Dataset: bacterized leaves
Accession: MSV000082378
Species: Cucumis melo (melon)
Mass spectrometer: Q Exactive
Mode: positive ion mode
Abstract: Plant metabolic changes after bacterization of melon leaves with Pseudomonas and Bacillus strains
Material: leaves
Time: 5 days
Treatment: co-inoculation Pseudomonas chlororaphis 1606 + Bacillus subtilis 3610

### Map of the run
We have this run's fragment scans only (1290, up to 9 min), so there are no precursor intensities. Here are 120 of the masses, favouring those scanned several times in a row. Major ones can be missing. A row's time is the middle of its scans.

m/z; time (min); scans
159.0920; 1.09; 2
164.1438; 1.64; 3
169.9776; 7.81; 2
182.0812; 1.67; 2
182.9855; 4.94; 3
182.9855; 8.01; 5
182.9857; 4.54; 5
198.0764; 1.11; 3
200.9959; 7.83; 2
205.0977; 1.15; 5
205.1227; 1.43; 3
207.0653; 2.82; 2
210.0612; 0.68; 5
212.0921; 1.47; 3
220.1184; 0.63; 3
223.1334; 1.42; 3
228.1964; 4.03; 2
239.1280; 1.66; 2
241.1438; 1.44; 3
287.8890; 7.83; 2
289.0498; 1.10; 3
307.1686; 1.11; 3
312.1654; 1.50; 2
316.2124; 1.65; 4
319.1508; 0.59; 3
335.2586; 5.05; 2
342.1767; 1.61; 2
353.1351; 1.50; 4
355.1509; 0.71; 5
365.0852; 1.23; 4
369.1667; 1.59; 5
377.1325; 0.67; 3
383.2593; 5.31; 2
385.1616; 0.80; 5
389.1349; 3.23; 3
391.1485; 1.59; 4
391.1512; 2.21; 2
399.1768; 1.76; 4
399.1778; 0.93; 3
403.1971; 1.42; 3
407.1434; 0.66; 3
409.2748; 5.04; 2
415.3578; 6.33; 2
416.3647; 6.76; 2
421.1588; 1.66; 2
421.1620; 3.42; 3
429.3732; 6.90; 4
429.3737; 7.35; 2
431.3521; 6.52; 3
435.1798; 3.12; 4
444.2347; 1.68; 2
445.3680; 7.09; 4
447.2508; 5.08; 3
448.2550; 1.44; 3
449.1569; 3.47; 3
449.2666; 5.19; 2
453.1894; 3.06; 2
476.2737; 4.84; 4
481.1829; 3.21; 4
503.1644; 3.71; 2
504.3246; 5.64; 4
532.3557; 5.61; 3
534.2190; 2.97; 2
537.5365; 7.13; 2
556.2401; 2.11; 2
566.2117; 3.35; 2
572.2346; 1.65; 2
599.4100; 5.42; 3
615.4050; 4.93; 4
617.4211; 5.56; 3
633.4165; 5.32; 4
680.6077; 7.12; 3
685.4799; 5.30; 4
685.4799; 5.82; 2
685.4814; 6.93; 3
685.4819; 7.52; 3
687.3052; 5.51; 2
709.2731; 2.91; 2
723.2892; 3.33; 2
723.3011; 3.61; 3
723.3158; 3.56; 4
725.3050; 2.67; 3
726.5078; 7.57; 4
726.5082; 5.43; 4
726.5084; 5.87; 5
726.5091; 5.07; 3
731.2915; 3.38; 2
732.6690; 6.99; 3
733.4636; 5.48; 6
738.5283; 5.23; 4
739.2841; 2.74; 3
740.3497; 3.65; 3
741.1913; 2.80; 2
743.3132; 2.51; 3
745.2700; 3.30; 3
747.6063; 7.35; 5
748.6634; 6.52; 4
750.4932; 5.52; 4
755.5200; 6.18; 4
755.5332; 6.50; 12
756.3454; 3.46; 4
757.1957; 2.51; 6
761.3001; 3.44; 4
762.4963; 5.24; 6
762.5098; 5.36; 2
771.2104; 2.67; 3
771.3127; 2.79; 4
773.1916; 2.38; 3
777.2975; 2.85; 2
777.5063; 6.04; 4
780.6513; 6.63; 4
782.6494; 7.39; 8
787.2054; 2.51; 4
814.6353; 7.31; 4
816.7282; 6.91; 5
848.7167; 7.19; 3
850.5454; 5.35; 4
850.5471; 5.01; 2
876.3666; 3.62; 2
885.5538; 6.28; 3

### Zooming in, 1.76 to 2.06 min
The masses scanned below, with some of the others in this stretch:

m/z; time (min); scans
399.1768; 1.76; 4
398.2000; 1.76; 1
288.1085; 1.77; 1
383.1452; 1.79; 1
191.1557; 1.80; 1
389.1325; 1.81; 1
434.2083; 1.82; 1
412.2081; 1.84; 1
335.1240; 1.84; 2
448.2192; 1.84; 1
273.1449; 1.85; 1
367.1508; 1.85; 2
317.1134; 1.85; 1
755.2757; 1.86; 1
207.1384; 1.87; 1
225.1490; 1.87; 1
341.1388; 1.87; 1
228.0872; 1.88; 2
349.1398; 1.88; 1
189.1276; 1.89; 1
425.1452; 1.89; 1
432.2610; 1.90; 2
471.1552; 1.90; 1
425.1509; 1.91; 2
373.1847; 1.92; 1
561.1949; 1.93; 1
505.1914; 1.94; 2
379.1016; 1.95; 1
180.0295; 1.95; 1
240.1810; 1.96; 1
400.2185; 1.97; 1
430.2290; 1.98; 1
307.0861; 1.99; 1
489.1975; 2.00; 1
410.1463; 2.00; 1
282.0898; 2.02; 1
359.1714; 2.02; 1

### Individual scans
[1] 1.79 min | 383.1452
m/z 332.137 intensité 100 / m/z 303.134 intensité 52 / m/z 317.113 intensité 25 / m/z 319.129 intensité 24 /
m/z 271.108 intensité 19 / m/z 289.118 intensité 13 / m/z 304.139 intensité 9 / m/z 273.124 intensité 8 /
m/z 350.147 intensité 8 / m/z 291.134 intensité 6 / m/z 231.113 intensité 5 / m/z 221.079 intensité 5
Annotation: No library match. Candidate ion formulas, none certain: C17H23N2O8+ 0.74. Top candidate: [M+H]+ of C17H22N2O8. Assuming C17H23N2O8+: assigned ions: 319.129 C16H19N2O5+, 317.113 C16H17N2O5+, 303.134 C16H19N2O4+, 291.134 C15H19N2O4+, 289.118 C15H17N2O4+, 273.124 C15H17N2O3+, 271.108 C15H15N2O3+, 231.113 C13H15N2O2+. Neutral losses: CH2O2 + H2O to 319.129.

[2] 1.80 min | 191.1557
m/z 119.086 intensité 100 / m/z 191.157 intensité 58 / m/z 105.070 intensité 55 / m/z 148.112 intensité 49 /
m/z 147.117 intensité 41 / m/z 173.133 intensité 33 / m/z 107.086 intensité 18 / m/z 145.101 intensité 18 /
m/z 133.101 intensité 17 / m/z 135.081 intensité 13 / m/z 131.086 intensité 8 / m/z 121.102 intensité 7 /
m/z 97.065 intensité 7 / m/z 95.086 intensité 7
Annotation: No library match. No confident formula. Small ions: 148.112 C10H14N+, 147.117 C11H15+, 145.101 C11H13+, 133.101 C10H13+, 131.086 C10H11+, 121.102 C9H13+, 119.086 C9H11+, 107.086 C8H11+, 105.070 C8H9+, 95.086 C7H11+.

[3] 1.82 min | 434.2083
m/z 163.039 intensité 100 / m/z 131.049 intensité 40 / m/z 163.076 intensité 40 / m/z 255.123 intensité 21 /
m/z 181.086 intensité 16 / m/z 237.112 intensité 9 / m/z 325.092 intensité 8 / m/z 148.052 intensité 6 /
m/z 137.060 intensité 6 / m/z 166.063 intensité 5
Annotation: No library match. Candidate ion formulas, none certain: C25H28N3O4+ 0.62. Top candidate: [M+H]+ of C25H27N3O4. Assuming C25H28N3O4+: fragment formulas: 237.112 C13H17O4+, 181.086 C10H13O3+, 163.076 C10H11O2+, 163.039 C9H7O3+, 137.060 C8H9O2+, 131.049 C9H7O+.

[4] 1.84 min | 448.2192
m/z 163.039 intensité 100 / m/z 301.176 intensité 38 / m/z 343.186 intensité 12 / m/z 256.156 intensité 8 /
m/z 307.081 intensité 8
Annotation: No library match. No confident formula.

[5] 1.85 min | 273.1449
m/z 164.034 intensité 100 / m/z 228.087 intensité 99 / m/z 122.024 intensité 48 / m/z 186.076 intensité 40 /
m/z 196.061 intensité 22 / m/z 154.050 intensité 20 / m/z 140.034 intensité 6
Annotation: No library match. No confident formula. Neutral losses: C2H7N to 228.087. Small ions: 154.050 C7H8NO3+, 140.034 C6H6NO3+.

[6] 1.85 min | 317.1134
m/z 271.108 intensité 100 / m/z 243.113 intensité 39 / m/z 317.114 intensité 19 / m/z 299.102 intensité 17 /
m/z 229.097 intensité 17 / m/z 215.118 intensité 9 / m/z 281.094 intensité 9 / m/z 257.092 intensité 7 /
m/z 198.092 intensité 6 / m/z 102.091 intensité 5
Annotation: Ion formula C16H17N2O5+; adduct and structure open.
Peaks: 317.114: precursor; 299.102: C16H15N2O4+ loss of H2O; 281.094: C16H13N2O3+ loss of 2 H2O; 271.108: C15H15N2O3+ loss of CH2O2; 257.092: C14H13N2O3+ loss of C2H4O2; 243.113: C14H15N2O2+ loss of C2H2O3; 229.097: C13H13N2O2+ loss of C3H4O3; 215.118: C13H15N2O+; 198.092: C13H12NO+

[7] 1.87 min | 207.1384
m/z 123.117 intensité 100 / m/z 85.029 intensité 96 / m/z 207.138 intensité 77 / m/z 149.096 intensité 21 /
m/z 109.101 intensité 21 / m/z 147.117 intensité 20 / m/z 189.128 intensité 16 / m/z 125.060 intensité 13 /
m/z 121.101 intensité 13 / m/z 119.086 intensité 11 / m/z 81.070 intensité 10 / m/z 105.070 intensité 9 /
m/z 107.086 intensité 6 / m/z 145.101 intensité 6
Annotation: Ion formula C13H19O2+; adduct and structure open.
Peaks: 207.138: precursor; 189.128: C13H17O+ loss of H2O; 149.096: C10H13O+ loss of C3H6O; 147.117: C11H15+ loss of C2H4O2; 145.101: C11H13+ loss of C2H6O2; 125.060: C7H9O2+ loss of C6H10; 123.117: C9H15+ loss of C4H4O2; 121.101: C9H13+ loss of C4H6O2; 119.086: C9H11+ loss of C4H8O2; 109.101: C8H13+ loss of C5H6O2; 107.086: C8H11+; 105.070: C8H9+; 85.029: C4H5O2+; 81.070: C6H9+

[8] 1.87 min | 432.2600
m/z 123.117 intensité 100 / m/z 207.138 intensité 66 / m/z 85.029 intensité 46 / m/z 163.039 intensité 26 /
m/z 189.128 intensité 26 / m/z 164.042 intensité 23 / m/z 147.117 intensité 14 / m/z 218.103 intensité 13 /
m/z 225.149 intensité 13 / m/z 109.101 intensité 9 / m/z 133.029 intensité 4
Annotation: Ion C21H38NO8+, likely [M+NH4]+ of C21H34O8; structure open.
Peaks: 225.149: C13H21O3+; 218.103: C9H16NO5+; 207.138: C13H19O2+; 189.128: C13H17O+; 163.039: C9H7O3+; 147.117: C11H15+; 133.029: C8H5O2+; 123.117: C9H15+; 109.101: C8H13+; 85.029: C4H5O2+

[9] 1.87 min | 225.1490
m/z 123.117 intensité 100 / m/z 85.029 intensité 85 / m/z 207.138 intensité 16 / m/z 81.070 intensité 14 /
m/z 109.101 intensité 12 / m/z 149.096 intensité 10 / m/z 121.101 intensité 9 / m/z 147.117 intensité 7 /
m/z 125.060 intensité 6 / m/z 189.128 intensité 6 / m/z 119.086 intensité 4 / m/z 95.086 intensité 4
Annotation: Ion formula C13H21O3+; adduct and structure open.
Peaks: 207.138: C13H19O2+ loss of H2O; 189.128: C13H17O+ loss of 2 H2O; 149.096: C10H13O+ loss of C3H8O2; 147.117: C11H15+ loss of C2H6O3; 125.060: C7H9O2+; 123.117: C9H15+; 121.101: C9H13+; 119.086: C9H11+; 109.101: C8H13+; 95.086: C7H11+; 85.029: C4H5O2+; 81.070: C6H9+

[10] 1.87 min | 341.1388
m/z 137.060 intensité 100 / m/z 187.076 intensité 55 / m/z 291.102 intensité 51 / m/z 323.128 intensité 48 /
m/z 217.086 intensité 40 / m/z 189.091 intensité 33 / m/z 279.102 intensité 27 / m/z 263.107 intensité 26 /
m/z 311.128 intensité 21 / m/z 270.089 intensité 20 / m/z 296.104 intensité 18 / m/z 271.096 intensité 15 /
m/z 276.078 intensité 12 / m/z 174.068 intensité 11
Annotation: Ion formula C20H21O5+; adduct and structure open.
Peaks: 323.128: C20H19O4+ loss of H2O; 311.128: C19H19O4+ loss of CH2O; 296.104: C18H16O4+•; 291.102: C19H15O3+; 279.102: C18H15O3+ loss of C2H6O2; 276.078: C18H12O3+•; 271.096: C16H15O4+ loss of C4H6O; 270.089: C16H14O4+•; 263.107: C18H15O2+ loss of C2H6O3; 217.086: C13H13O3+; 189.091: C12H13O2+; 187.076: C12H11O2+; 174.068: C11H10O2+•; 137.060: C8H9O2+

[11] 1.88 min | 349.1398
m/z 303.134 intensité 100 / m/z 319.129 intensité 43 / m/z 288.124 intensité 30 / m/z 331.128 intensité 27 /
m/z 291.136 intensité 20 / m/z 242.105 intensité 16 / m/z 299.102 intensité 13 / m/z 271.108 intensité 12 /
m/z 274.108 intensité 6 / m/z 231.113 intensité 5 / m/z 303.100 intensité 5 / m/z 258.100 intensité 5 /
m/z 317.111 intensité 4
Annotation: Ion C17H21N2O6+, likely [M+H]+ of C17H20N2O6; structure open.
Peaks: 319.129: C16H19N2O5+ loss of CH2O; 303.134: C16H19N2O4+ loss of CH2O2; 288.124: C16H18NO4+ loss of CH3NO2; 274.108: C15H16NO4+ loss of C2H5NO2; 271.108: C15H15N2O3+ loss of C2H6O3; 242.105: C14H14N2O2+•; 231.113: C13H15N2O2+

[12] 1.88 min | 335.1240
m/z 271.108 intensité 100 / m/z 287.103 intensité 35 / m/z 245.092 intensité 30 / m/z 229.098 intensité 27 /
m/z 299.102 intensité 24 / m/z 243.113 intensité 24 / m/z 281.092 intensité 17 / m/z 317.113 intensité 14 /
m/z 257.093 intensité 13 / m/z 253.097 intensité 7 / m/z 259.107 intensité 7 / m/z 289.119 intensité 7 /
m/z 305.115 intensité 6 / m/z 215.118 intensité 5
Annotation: Ion formula C16H19N2O6+; adduct and structure open.
Peaks: 317.113: C16H17N2O5+ loss of H2O; 305.115: C15H17N2O5+ loss of CH2O; 299.102: C16H15N2O4+ loss of 2 H2O; 289.119: C15H17N2O4+ loss of CH2O2; 287.103: C15H15N2O4+ loss of CH4O2; 281.092: C16H13N2O3+ loss of 3 H2O; 271.108: C15H15N2O3+ loss of CH2O2 + H2O; 259.107: C14H15N2O3+ loss of C2H4O3; 257.093: C14H13N2O3+ loss of C2H6O3; 253.097: C15H13N2O2+; 245.092: C13H13N2O3+ loss of C3H6O3; 243.113: C14H15N2O2+ loss of C2H4O4; 229.098: C13H13N2O2+; 215.118: C13H15N2O+

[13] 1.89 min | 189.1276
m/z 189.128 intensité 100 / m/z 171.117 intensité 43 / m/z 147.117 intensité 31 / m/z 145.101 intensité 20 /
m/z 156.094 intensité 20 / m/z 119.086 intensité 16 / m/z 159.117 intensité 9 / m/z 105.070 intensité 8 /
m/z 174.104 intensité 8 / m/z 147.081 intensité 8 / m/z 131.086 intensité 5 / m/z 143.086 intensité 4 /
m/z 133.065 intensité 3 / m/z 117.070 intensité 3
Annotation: Ion formula C13H17O+; adduct and structure open.
Peaks: 189.128: precursor; 174.104: C12H14O+•; 171.117: C13H15+ loss of H2O; 159.117: C12H15+ loss of CH2O; 156.094: C12H12+•; 147.117: C11H15+ loss of C2H2O; 147.081: C10H11O+ loss of C3H6; 145.101: C11H13+ loss of C2H4O; 143.086: C11H11+ loss of C2H6O; 133.065: C9H9O+ loss of C4H8; 131.086: C10H11+ loss of C3H6O; 119.086: C9H11+ loss of C4H6O; 117.070: C9H9+ loss of C4H8O; 105.070: C8H9+ loss of C5H8O

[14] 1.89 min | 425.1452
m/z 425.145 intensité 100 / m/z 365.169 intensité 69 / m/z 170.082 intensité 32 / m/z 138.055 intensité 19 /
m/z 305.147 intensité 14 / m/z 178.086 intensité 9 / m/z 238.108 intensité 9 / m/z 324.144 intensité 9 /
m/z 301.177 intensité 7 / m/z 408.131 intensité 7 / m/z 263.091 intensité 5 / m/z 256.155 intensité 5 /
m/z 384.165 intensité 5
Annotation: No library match. No confident formula. Small ions: 170.082 C8H12NO3+, 138.055 C7H8NO2+.

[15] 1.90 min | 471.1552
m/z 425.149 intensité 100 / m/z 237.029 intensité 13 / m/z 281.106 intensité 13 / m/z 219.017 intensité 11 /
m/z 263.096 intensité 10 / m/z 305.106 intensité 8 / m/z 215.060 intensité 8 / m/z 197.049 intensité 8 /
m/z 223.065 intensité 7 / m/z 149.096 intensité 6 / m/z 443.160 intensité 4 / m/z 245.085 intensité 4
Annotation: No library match. Candidate ion formulas, none certain: C19H27N4O8S+ 0.21. Neutral losses: CH2O2 to 425.149. Small ions: 149.096 C10H13O+.

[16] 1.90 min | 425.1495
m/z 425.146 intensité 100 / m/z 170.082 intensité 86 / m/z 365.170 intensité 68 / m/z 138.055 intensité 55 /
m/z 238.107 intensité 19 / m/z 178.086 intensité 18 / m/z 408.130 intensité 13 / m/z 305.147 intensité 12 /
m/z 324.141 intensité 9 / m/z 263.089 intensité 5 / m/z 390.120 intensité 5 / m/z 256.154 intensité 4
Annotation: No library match. No confident formula. Small ions: 170.082 C8H12NO3+, 138.055 C7H8NO2+.

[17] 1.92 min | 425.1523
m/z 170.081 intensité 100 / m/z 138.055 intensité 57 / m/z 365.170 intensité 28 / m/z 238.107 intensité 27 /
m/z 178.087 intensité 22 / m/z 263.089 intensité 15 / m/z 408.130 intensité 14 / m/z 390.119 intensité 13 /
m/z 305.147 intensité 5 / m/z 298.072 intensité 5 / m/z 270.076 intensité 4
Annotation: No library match. Candidate ion formulas, none certain: C17H26N2NaO9+ 0.36; C23H25N2O4S+ 0.22. Small ions: 170.081 C8H12NO3+, 138.055 C7H8NO2+.

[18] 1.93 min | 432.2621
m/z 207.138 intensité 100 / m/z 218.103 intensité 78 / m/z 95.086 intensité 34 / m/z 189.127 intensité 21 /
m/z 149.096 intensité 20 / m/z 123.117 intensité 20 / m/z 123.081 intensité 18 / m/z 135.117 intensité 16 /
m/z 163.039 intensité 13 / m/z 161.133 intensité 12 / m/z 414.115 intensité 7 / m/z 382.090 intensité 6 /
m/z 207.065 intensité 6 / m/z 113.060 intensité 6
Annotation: Best ion formula, uncertain: C21H38NO8+. A better scan would help confirm this.
Peaks: 218.103: C9H16NO5+; 207.138: C13H19O2+; 207.065: C11H11O4+; 189.127: C13H17O+; 163.039: C9H7O3+; 161.133: C12H17+; 149.096: C10H13O+; 135.117: C10H15+; 123.117: C9H15+; 123.081: C8H11O+; 113.060: C6H9O2+; 95.086: C7H11+

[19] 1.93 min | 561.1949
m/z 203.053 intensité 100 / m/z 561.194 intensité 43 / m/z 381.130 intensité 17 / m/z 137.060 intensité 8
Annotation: Likely Tanegoside (Not validated), COc1cc(C2OCC(C(OC3OC(CO)C(O)C(O)C3O)c3ccc(O)c(OC)c3)C2CO)ccc1O or a close isomer (C26H34O12, [M+Na]+). Likely class: Lignan glycosides.
Peaks: 561.194: precursor; 203.053: C6H12NaO6+; 137.060: C8H9O2+
Candidates for C26H34O12 [M+Na]+, with the chance of each: Tanegoside (Not validated), COc1cc(C2OCC(C(OC3OC(CO)C(O)C(O)C3O)c3ccc(O)c(OC)c3)C2CO)ccc1O (18%); none of these (82%)

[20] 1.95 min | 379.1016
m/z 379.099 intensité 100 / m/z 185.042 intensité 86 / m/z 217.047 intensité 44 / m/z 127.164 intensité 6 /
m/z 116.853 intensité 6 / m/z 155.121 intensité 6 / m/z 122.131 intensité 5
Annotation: Ion formula C16H20NaO9+; adduct and structure open. A better scan would help confirm this.
Peaks: 379.099: precursor; 217.047: C10H10NaO4+; 185.042: C6H10NaO5+
Candidates for C16H20O9 [M+Na]+, with the chance of each: COc1cc(C=CC(=O)O)ccc1OC1OC(CO)C(O)C(O)C1O (23%); Feruloyl Hexoside, COc1cc(C=CC(=O)OC2OC(CO)C(O)C(O)C2O)ccc1O (12%); COc1ccc(C=CC(=O)O)cc1OC1OC(CO)C(O)C(O)C1O (10%); COc1ccc(C=CC(=O)O)c(OC2OC(CO)C(O)C(O)C2O)c1 (5%); none of these (50%)

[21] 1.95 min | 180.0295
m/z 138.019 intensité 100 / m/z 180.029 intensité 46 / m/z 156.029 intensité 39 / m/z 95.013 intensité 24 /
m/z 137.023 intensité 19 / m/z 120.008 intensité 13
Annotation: Ion formula C8H6NO4+; adduct and structure open.
Peaks: 180.029: precursor; 138.019: C6H4NO3+ loss of C2H2O; 137.023: C7H5O3+ loss of HNCO; 95.013: C5H3O2+ loss of C3H3NO2

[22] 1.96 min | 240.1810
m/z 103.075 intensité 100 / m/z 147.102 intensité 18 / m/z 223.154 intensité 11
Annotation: [M+NH4]+ of C10H22O5: Tetraglyme, COCCOCCOCCOCCOC. Likely class: Organooxygen compounds.
Peaks: 223.154: C10H23O5+ loss of NH3; 147.102: C7H15O3+ from *CCOCCOCCOC; 103.075: C5H11O2+ from *CCOCCOC
Candidates for C10H22O5 [M+NH4]+, with the chance of each: Tetraglyme, COCCOCCOCCOCCOC (97%); none of these (3%)

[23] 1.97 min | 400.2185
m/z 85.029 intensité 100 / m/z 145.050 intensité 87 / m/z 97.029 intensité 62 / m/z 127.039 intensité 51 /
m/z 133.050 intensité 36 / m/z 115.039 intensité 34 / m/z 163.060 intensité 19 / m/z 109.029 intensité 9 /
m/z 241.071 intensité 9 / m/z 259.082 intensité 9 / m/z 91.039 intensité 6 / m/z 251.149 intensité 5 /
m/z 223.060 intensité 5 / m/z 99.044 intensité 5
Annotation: Ion C16H34NO10+, likely [M+NH4]+ of C16H30O10; structure open. Likely class: Fatty Acyls.
Peaks: 251.149: C11H23O6+; 163.060: C6H11O5+; 145.050: C6H9O4+; 133.050: C5H9O4+; 127.039: C6H7O3+; 115.039: C5H7O3+; 109.029: C6H5O2+; 99.044: C5H7O2+; 97.029: C5H5O2+; 91.039: C3H7O3+; 85.029: C4H5O2+
Candidates for C16H30O10 [M+NH4]+, with the chance of each: CC(C)CCOC1OC(COC2OCC(O)C(O)C2O)C(O)C(O)C1O (10%); CCCCCOC1OC(COC2OCC(O)C(O)C2O)C(O)C(O)C1O (in silico) (8%); none of these (82%)

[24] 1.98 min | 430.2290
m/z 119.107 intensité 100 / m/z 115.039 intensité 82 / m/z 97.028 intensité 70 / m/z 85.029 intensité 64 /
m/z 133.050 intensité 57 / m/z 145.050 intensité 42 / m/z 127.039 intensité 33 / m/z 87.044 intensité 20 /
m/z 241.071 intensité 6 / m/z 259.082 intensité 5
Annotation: Ion formula C17H36NO11+; adduct and structure open. Likely class: Fatty Acyls.
Peaks: 145.050: C6H9O4+; 133.050: C5H9O4+; 127.039: C6H7O3+; 119.107: C6H15O2+; 115.039: C5H7O3+; 97.028: C5H5O2+; 87.044: C4H7O2+; 85.029: C4H5O2+

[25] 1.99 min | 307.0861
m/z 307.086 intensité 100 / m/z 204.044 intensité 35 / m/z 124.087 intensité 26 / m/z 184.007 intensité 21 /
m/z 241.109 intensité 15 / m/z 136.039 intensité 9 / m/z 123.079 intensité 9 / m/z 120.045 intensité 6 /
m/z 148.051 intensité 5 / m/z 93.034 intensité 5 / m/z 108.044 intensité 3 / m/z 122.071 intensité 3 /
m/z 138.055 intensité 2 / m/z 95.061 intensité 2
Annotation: [M+H]+ of C13H14N4O3S, probably Cc1cc(C)nc(NS(=O)(=O)c2ccc(NC=O)cc2)n1. Likely class: Benzene and substituted derivatives.
Peaks: 307.086: precursor; 241.109: C13H13N4O+ loss of H2O2S; 204.044: C6H10N3O3S+; 184.007: C7H6NO3S+ from *S(=O)(=O)c1ccc(NC=O)cc1; 148.051: C7H6N3O+; 138.055: C7H8NO2+; 136.039: C7H6NO2+; 124.087: C6H10N3+ from *Nc1nc(C)cc(C)n1; 123.079: C6H9N3+•; 122.071: C6H8N3+ from *Nc1nc(C)cc(C)n1; 120.045: C7H6NO+ from *c1ccc(NC=O)cc1; 108.044: C6H6NO+; 95.061: C5H7N2+; 93.034: C6H5O+
Candidates for C13H14N4O3S [M+H]+, with the chance of each: Cc1cc(C)nc(NS(=O)(=O)c2ccc(NC=O)cc2)n1 (73%); none of these (27%)

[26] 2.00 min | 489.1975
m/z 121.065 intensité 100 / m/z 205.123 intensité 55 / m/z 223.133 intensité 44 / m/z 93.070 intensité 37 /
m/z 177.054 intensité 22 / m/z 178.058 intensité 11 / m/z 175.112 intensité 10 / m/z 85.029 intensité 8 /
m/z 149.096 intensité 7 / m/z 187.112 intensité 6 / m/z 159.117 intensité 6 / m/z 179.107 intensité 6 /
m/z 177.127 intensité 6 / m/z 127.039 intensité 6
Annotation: Ion formula C22H33O12+; adduct and structure open.
Peaks: 223.133: C13H19O3+; 205.123: C13H17O2+; 187.112: C13H15O+; 179.107: C11H15O2+; 177.127: C12H17O+; 177.054: C10H9O3+; 175.112: C12H15O+; 159.117: C12H15+; 149.096: C10H13O+; 127.039: C6H7O3+; 121.065: C8H9O+; 93.070: C7H9+; 85.029: C4H5O2+

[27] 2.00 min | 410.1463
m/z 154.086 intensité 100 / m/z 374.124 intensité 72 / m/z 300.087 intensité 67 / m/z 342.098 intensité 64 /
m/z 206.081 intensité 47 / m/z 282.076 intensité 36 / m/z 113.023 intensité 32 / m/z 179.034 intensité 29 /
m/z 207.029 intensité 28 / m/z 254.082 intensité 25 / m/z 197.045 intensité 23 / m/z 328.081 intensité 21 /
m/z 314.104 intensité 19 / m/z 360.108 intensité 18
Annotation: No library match. Candidate ion formulas, none certain: C19H24NO9+ 0.65. Assuming C19H24NO9+: fragment formulas: 374.124 C19H20NO7+, 360.108 C18H18NO7+, 342.098 C18H16NO6+, 328.081 C17H14NO6+, 314.104 C17H16NO5+, 300.087 C16H14NO5+, 282.076 C16H12NO4+, 207.029 C10H7O5+, 206.081 C11H12NO3+, 197.045 C9H9O5+, 179.034 C9H7O4+, 154.086 C8H12NO2+, 113.023 C5H5O3+. Neutral losses: 2 H2O to 374.124.

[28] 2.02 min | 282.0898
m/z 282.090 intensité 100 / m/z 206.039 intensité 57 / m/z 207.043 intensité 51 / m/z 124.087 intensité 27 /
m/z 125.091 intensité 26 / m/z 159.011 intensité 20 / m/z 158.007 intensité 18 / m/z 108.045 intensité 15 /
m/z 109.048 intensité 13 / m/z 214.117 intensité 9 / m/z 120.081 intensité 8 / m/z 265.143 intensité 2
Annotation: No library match. No confident formula. Small ions: 124.087 C6H10N3+, 120.081 C8H10N+, 108.045 C6H6NO+.

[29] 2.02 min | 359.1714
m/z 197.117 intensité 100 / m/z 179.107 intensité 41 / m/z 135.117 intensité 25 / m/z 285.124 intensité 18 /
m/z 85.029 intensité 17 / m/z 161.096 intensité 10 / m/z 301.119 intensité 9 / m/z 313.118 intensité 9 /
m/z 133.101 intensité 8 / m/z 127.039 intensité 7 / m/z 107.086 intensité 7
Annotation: [M+H]+ of C17H26O8; a weak lead is CC1(C)CC(OC2OC(CO)C(O)C(O)C2O)CC2(C)OC(=O)C=C12 or something close to it. Likely class: Organooxygen compounds.
Peaks: 197.117: C11H17O3+; 179.107: C11H15O2+; 161.096: C11H13O+; 135.117: C10H15+; 133.101: C10H13+; 127.039: C6H7O3+; 107.086: C8H11+; 85.029: C4H5O2+

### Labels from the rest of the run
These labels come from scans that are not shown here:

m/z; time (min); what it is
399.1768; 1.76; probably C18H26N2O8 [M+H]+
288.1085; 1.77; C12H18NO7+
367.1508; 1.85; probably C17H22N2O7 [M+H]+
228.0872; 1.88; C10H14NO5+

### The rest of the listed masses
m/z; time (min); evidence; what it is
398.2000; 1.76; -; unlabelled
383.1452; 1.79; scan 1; unlabelled
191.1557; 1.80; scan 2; unlabelled
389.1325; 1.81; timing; probably [M+Na]+ of the molecule that gives 367.1508 (C17H22N2O7)
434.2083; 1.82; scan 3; unlabelled
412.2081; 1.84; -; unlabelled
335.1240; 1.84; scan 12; C16H19N2O6+
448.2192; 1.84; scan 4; unlabelled
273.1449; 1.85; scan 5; unlabelled
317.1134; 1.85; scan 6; C16H17N2O5+
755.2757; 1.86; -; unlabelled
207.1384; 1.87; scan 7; C13H19O2+
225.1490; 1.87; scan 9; C13H21O3+
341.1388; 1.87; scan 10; C20H21O5+
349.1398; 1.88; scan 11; probably C17H20N2O6 [M+H]+
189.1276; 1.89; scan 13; C13H17O+
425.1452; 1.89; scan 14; unlabelled
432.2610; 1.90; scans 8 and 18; probably C21H34O8 [M+NH4]+
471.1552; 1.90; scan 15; unlabelled
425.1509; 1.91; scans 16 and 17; unlabelled
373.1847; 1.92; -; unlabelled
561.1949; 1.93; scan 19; likely Tanegoside (Not validated) or an isomer, C26H34O12 [M+Na]+
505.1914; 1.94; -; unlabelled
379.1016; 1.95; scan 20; probably C16H20NaO9+
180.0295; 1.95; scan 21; C8H6NO4+
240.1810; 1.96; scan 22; Tetraglyme, C10H22O5 [M+NH4]+, usually a lab contaminant
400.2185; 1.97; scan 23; probably C16H30O10 [M+NH4]+
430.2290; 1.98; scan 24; C17H36NO11+
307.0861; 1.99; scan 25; likely Cc1cc(C)nc(NS(=O)(=O)c2ccc(NC=O)cc2)n1, C13H14N4O3S [M+H]+
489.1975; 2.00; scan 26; C22H33O12+
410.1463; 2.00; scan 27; unlabelled
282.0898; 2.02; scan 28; unlabelled
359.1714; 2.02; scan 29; tentatively CC1(C)CC(OC2OC(CO)C(O)C(O)C2O)CC2(C)OC(=O)C=C12 or an isomer, C17H26O8 [M+H]+

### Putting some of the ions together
- At 1.85 min, 2 masses probably come from one molecule, C17H22N2O7: 367.1508 [M+H]+ and 389.1325 [M+Na]+.